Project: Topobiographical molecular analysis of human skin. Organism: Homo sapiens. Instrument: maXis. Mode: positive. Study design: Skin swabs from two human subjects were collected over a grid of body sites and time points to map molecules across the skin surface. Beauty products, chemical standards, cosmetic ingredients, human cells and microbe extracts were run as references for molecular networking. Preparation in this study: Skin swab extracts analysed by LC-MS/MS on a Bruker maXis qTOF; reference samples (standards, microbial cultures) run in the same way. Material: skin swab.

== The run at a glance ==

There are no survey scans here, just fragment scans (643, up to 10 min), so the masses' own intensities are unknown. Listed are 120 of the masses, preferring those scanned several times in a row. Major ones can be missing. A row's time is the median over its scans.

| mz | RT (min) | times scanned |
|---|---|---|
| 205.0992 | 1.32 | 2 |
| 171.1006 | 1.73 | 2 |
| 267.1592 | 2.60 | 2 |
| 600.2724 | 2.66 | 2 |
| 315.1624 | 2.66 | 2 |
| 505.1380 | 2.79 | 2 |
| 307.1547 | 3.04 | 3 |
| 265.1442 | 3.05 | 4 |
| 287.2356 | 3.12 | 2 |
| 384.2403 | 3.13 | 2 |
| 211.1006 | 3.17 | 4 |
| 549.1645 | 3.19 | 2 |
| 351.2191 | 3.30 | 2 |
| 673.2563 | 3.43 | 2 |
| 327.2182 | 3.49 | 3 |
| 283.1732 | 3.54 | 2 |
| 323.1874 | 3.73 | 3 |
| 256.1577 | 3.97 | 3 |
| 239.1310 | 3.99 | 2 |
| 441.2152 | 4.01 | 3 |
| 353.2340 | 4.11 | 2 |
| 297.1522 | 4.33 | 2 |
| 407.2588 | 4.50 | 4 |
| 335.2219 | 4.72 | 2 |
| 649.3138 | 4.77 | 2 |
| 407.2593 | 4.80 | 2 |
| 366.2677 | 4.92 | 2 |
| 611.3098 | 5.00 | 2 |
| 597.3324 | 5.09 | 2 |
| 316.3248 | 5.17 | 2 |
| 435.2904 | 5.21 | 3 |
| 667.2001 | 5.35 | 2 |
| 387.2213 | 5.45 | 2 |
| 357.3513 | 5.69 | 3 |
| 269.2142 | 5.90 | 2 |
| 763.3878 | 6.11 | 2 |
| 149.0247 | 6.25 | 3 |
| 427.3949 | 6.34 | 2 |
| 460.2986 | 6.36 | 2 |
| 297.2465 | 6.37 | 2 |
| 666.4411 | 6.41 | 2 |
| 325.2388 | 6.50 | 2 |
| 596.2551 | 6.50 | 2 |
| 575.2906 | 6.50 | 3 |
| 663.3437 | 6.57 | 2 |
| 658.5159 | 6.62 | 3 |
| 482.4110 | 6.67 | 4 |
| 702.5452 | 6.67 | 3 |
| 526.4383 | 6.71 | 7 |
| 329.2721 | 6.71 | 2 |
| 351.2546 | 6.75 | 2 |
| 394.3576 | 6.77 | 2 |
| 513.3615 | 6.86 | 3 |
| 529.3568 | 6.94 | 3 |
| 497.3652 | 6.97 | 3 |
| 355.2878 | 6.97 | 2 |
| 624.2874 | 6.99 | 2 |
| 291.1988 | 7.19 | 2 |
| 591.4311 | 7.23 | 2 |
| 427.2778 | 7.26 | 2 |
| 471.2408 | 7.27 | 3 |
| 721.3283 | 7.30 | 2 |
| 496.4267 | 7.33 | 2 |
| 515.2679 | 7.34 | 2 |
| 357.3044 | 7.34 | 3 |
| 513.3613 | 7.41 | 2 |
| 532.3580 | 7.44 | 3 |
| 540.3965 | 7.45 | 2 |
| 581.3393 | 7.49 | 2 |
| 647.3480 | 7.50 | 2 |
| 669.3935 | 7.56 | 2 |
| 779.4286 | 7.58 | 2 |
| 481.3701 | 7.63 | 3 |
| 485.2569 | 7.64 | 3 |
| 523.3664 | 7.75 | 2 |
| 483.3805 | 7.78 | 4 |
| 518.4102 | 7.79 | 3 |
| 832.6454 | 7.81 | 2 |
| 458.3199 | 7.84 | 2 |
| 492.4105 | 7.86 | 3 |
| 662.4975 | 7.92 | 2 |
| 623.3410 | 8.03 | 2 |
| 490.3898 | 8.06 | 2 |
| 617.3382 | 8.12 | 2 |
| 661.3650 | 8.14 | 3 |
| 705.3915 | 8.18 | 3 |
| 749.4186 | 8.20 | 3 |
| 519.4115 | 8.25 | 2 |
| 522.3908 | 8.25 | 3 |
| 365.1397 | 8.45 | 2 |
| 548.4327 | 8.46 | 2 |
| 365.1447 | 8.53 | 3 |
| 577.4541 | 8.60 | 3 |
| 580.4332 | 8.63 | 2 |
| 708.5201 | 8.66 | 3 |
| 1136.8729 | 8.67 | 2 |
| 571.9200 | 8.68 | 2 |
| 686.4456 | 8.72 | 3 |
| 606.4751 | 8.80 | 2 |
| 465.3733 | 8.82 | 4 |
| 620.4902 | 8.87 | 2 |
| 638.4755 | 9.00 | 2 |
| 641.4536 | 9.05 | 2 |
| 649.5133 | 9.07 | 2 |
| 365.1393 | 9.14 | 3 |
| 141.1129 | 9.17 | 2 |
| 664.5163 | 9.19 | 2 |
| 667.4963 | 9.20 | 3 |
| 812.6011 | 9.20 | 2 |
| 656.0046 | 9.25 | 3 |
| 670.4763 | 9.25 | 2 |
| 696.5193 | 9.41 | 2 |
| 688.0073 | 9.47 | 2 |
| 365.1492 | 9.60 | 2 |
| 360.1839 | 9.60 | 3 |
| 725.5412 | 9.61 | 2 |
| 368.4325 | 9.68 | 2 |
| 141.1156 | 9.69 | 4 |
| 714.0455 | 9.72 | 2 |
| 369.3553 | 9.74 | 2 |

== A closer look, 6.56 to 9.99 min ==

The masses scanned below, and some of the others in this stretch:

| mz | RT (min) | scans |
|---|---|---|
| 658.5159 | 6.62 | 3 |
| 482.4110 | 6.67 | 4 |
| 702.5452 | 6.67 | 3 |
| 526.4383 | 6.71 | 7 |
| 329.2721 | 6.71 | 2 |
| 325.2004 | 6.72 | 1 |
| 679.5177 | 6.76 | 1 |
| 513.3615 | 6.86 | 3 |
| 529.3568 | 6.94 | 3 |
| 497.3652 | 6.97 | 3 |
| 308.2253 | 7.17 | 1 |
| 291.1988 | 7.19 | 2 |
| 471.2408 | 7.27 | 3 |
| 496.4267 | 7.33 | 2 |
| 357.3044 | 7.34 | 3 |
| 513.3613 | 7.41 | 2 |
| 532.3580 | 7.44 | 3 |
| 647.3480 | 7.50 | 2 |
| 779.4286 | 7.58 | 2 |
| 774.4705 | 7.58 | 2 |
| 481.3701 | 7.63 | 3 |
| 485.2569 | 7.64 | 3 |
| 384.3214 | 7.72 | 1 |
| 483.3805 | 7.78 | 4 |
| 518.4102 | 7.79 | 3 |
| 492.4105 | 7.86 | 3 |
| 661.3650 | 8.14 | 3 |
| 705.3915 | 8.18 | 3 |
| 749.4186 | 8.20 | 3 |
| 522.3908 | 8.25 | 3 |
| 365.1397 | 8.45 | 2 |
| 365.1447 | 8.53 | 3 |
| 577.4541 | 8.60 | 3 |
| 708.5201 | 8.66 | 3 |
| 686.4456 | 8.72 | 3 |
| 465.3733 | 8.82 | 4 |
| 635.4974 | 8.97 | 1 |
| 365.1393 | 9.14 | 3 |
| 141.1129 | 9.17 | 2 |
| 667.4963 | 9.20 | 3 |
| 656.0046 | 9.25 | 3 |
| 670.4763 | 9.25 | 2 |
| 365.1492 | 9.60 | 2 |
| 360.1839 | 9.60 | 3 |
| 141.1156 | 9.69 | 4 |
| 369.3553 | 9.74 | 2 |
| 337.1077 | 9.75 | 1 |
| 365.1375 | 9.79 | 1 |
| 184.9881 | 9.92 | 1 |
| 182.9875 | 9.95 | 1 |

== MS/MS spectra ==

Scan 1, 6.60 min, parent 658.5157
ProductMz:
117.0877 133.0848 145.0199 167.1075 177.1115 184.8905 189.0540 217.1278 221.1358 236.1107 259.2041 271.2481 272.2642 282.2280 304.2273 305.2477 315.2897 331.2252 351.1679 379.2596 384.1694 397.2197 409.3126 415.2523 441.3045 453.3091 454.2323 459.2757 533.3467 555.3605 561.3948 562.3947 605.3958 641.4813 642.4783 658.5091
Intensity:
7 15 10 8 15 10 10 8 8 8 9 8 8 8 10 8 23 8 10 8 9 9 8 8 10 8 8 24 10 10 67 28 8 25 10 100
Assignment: Tentative composition C33H72NO11+. This scan alone may not settle the call.

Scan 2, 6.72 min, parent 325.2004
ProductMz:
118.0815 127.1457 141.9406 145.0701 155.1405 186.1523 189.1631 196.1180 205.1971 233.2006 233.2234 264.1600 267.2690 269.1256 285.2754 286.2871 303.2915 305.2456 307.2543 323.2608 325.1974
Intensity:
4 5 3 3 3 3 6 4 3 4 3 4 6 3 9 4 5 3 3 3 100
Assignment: Tentative composition C16H30NaO5+. This ion alone may not settle the call.

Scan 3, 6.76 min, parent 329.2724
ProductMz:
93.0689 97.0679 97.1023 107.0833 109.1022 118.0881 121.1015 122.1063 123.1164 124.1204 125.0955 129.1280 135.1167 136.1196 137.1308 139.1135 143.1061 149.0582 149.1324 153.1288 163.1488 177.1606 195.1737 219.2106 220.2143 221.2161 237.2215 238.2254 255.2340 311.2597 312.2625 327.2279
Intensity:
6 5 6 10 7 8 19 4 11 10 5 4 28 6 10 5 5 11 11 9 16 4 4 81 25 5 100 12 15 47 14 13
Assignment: Likely the lipid MG 16:1 (C19H36O4, [M+H]+).
Peak formulas, by exact mass: 93.0689 C7H9+; 97.1023 C7H13+; 107.0833 C8H11+; 109.1022 C8H13+; 121.1015 C9H13+; 123.1164 C9H15+; 125.0955 C8H13O+; 129.1280 C8H17O+; 135.1167 C10H15+; 137.1308 C10H17+; 143.1061 C8H15O2+; 149.1324 C11H17+; 163.1488 C12H19+; 195.1737 C13H23O+; 219.2106 C16H27+; 237.2215 C16H29O+ (C3H8O3 lost); 311.2597 C19H35O3+ (H2O lost)

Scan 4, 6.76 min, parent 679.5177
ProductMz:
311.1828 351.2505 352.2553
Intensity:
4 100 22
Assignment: Comes out with scan 3, and together they fit one molecule, C19H36O4, as [M+H]+ there and [2M+Na]+ here. The ion is then C38H72NaO8+.

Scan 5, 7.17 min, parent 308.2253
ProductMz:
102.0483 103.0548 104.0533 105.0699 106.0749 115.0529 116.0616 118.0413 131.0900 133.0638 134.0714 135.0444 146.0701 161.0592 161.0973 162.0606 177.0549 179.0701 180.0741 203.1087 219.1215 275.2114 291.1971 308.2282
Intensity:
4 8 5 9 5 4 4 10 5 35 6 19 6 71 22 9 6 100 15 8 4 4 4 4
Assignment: Likely Octinoxate, CCCCC(CC)COC(=O)C=Cc1ccc(OC)cc1 (C18H26O3, [M+NH4]+). Likely class: Cinnamic acids and derivatives.
Peak formulas, by exact mass: 103.0548 C8H7+; 105.0699 C8H9+; 115.0529 C9H7+; 133.0638 C9H9O+ (piece *C=Cc1ccc(OC)cc1); 135.0444 C8H7O2+; 161.0592 C10H9O2+ (piece *C(=O)C=Cc1ccc(OC)cc1); 179.0701 C10H11O3+ (piece *OC(=O)C=Cc1ccc(OC)cc1); 291.1971 C18H27O3+ (NH3 lost)
Ranked candidates for C18H26O3 [M+NH4]+: Octinoxate, CCCCC(CC)COC(=O)C=Cc1ccc(OC)cc1, p=0.76; octyl 3-(4-methoxyphenyl)prop-2-enoate, CCCCCCCCOC(=O)C=Cc1ccc(OC)cc1, p=0.07; other, p=0.17

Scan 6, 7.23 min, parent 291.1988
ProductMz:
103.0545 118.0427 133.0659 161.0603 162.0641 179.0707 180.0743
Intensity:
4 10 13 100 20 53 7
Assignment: Comes out with scan 5, and the two masses fit one molecule, C18H26O3, as [M+NH4]+ there and [M+H]+ here. Octinoxate, CCCCC(CC)COC(=O)C=Cc1ccc(OC)cc1; C18H26O3, [M+H]+. No standard was run. Likely class: Cinnamic acids and derivatives.
Peak formulas, by exact mass: 103.0545 C8H7+; 133.0659 C9H9O+ (piece *C=Cc1ccc(OC)cc1); 161.0603 C10H9O2+ (piece *C(=O)C=Cc1ccc(OC)cc1); 179.0707 C10H11O3+ (piece *OC(=O)C=Cc1ccc(OC)cc1)
Ranked candidates for C18H26O3 [M+H]+: Octinoxate, CCCCC(CC)COC(=O)C=Cc1ccc(OC)cc1, p=0.98; other, p=0.02

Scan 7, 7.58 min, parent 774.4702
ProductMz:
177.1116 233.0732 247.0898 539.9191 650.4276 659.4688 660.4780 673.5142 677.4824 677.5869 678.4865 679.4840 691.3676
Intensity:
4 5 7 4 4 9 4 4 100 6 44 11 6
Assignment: Tentative composition C43H69NO9P+.

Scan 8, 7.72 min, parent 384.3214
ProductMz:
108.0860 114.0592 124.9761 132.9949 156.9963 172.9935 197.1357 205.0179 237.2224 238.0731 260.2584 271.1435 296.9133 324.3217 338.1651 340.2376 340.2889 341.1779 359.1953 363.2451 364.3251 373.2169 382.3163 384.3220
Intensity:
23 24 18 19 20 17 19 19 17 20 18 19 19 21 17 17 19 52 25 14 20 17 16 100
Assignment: Tentative composition C26H42NO+. This scan alone may not settle the call.

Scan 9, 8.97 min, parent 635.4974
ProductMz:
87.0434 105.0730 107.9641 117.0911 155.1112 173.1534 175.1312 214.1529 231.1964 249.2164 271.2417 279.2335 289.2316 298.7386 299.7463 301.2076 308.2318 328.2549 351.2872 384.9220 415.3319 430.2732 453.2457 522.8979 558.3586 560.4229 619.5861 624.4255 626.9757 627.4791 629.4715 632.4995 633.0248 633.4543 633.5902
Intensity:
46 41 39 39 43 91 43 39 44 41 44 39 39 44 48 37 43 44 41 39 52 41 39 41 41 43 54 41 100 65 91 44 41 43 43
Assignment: Tentative composition C37H67N2O6+. This ion alone may not settle the call.

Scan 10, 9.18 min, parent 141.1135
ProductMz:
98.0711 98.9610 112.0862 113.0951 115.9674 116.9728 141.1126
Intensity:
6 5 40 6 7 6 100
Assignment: C6H13N4+; most likely C6H12N4 as [M+H]+. No structure assigned.
Peak formulas, by exact mass: 98.0711 C4H8N3+ (C2H5N lost); 112.0862 C5H10N3+ (CH3N lost); 141.1126 C6H13N4+ (precursor)
Ranked candidates for C6H12N4 [M+H]+: Methenamine, C1N2CN3CN1CN(C2)C3, p=0.26; 1,3,5,7-tetrazatricyclo[5.1.1.13,5]decane, C1N2CN1CN1CN(C1)C2, p=0.15; 1,3,5-triazatricyclo[3.3.1.03,7]nonan-7-amine, NC12CN3CN(CN1C3)C2, p=0.05; other, p=0.54

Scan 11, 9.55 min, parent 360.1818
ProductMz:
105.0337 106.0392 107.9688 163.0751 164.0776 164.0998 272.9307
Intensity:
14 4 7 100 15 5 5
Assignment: Tentatively Di(propylene glycol) dibenzoate, CC(COCC(C)OC(=O)c1ccccc1)OC(=O)c1ccccc1 (C20H22O5, [M+NH4]+). This scan alone may not settle the call.
Peak formulas, by exact mass: 105.0337 C7H5O+; 163.0751 C10H11O2+
Ranked candidates for C20H22O5 [M+NH4]+: Di(propylene glycol) dibenzoate, CC(COCC(C)OC(=O)c1ccccc1)OC(=O)c1ccccc1, p=0.55; 2-(2-benzoyloxypropoxy)propyl benzoate, CC(COC(=O)c1ccccc1)OCC(C)OC(=O)c1ccccc1, p=0.09; 2-(1-benzoyloxypropan-2-yloxy)propyl benzoate, CC(COC(=O)c1ccccc1)OC(C)COC(=O)c1ccccc1, p=0.04; 3-(3-benzoyloxypropoxy)propyl benzoate, O=C(OCCCOCCCOC(=O)c1ccccc1)c1ccccc1, p=0.03; other, p=0.29

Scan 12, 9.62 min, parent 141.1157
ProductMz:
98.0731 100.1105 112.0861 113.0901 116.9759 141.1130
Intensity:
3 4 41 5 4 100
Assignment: Tentatively Methenamine, C1N2CN3CN1CN(C2)C3 (C6H12N4, [M+H]+).
Peak formulas, by exact mass: 112.0861 C5H10N3+ (CH3N lost); 141.1130 C6H13N4+ (precursor)
Ranked candidates for C6H12N4 [M+H]+: Methenamine, C1N2CN3CN1CN(C2)C3, p=0.61; 1,3,5-triazatricyclo[3.3.1.03,7]nonan-7-amine, NC12CN3CN(CN1C3)C2, p=0.07; 1,3,5,7-tetrazatricyclo[5.1.1.13,5]decane, C1N2CN1CN1CN(C1)C2, p=0.04; other, p=0.28

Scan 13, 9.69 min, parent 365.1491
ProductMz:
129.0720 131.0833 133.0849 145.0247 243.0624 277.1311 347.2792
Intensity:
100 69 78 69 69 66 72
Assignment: Tentative composition C19H22N2NaO4+. This ion alone may not settle the call.

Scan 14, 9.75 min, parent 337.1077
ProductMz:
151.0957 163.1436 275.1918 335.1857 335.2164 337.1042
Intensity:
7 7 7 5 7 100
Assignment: Tentative composition C18H18NaO5+. This ion alone may not settle the call.

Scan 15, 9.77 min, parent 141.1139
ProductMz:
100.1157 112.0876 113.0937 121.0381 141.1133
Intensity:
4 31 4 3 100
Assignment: Tentatively Methenamine, C1N2CN3CN1CN(C2)C3 (C6H12N4, [M+H]+).
Peak formulas, by exact mass: 112.0876 C5H10N3+ (CH3N lost); 141.1133 C6H13N4+ (precursor)
Ranked candidates for C6H12N4 [M+H]+: Methenamine, C1N2CN3CN1CN(C2)C3, p=0.59; 1,3,5-triazatricyclo[3.3.1.03,7]nonan-7-amine, NC12CN3CN(CN1C3)C2, p=0.07; 1,3,5,7-tetrazatricyclo[5.1.1.13,5]decane, C1N2CN1CN1CN(C1)C2, p=0.04; other, p=0.30

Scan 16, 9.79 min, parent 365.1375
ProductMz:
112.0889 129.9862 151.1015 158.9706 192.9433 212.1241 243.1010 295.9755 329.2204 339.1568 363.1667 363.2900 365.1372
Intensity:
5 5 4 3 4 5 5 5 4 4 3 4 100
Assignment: Tentative composition C20H22NaO5+. This ion alone may not settle the call.

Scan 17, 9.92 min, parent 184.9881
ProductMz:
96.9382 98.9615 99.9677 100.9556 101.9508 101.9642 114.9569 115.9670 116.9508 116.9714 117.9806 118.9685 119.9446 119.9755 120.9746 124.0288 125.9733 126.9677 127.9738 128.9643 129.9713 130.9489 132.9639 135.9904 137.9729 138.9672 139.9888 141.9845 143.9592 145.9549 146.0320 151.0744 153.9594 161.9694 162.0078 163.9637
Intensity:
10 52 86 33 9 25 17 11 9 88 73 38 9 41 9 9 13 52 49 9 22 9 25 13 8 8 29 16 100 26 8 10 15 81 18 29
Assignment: Likely inorganic or metal-containing ion.

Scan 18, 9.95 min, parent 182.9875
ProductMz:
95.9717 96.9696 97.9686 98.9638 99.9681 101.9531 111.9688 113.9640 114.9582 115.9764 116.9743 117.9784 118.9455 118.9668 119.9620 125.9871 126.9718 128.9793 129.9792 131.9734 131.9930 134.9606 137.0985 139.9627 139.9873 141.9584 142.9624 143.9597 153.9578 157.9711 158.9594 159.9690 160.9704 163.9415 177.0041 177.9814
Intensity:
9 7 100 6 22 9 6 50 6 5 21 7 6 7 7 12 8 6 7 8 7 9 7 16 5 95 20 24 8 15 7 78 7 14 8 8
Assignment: Likely inorganic or metal-containing ion.

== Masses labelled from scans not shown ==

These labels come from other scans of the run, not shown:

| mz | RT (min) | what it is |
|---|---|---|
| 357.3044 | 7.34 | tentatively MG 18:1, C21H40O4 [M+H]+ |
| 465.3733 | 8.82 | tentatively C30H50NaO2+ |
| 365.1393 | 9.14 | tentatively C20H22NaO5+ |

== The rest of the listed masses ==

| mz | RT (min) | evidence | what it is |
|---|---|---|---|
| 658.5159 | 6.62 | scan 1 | tentatively C33H72NO11+, in a PEG-type series, so probably a contaminant |
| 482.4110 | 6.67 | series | likely an ethoxylated polymer, in a series with steps of C2H4O |
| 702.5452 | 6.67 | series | likely an ethoxylated polymer, in a series with steps of C2H4O |
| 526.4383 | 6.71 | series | likely an ethoxylated polymer, in a series with steps of C2H4O |
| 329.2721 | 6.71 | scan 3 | likely MG 16:1, C19H36O4 [M+H]+ |
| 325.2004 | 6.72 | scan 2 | tentatively C16H30NaO5+ |
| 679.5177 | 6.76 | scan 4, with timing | probably [2M+Na]+ of the molecule that gives 329.2721 (likely MG 16:1) |
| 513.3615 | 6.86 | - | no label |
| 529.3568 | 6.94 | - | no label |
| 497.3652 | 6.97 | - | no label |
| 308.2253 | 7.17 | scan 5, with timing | probably [M+NH4]+ of the molecule that gives 291.1988 (Octinoxate), usually a lab contaminant |
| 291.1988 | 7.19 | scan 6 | Octinoxate, C18H26O3 [M+H]+, usually a lab contaminant |
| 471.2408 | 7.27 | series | likely an ethoxylated polymer, in a series with steps of C2H4O |
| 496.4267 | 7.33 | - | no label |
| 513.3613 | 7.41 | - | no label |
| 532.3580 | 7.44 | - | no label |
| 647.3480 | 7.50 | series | likely an ethoxylated polymer, in a series with steps of C2H4O |
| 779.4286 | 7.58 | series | likely an ethoxylated polymer, in a series with steps of C2H4O |
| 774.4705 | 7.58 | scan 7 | tentatively C43H69NO9P+ |
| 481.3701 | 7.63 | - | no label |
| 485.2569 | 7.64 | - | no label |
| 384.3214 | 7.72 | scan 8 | tentatively C26H42NO+ |
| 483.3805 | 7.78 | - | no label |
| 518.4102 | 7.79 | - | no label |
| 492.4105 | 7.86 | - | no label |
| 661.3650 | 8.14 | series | likely an ethoxylated polymer, in a series with steps of C2H4O |
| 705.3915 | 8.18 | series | likely an ethoxylated polymer, in a series with steps of C2H4O |
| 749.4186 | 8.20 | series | likely an ethoxylated polymer, in a series with steps of C2H4O |
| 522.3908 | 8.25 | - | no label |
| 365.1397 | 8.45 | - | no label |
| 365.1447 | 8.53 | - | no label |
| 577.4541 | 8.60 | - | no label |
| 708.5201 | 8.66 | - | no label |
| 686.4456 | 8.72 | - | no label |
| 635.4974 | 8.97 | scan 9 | tentatively C37H67N2O6+ |
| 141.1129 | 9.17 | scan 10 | probably C6H12N4 [M+H]+ |
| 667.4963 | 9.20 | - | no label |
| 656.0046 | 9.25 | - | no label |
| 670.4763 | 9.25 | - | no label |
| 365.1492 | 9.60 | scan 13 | tentatively C19H22N2NaO4+ |
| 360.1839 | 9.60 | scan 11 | tentatively Di(propylene glycol) dibenzoate, C20H22O5 [M+NH4]+, usually a lab contaminant |
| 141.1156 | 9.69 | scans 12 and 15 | tentatively Methenamine, C6H12N4 [M+H]+, usually a lab contaminant |
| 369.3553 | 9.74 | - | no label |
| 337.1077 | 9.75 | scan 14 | tentatively C18H18NaO5+ |
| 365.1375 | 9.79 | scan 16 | tentatively C20H22NaO5+ |
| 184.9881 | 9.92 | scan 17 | probably an inorganic or metal-containing ion |
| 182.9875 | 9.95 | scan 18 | probably an inorganic or metal-containing ion |

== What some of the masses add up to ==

- At 6.71 min, 2 masses probably come from one molecule, likely MG 16:1 (C19H36O4): 329.2721 [M+H]+ and 679.5177 [2M+Na]+.
- At 7.19 min, 2 masses probably come from one molecule, Octinoxate (C18H26O3), usually a lab contaminant: 291.1988 [M+H]+ and 308.2253 [M+NH4]+.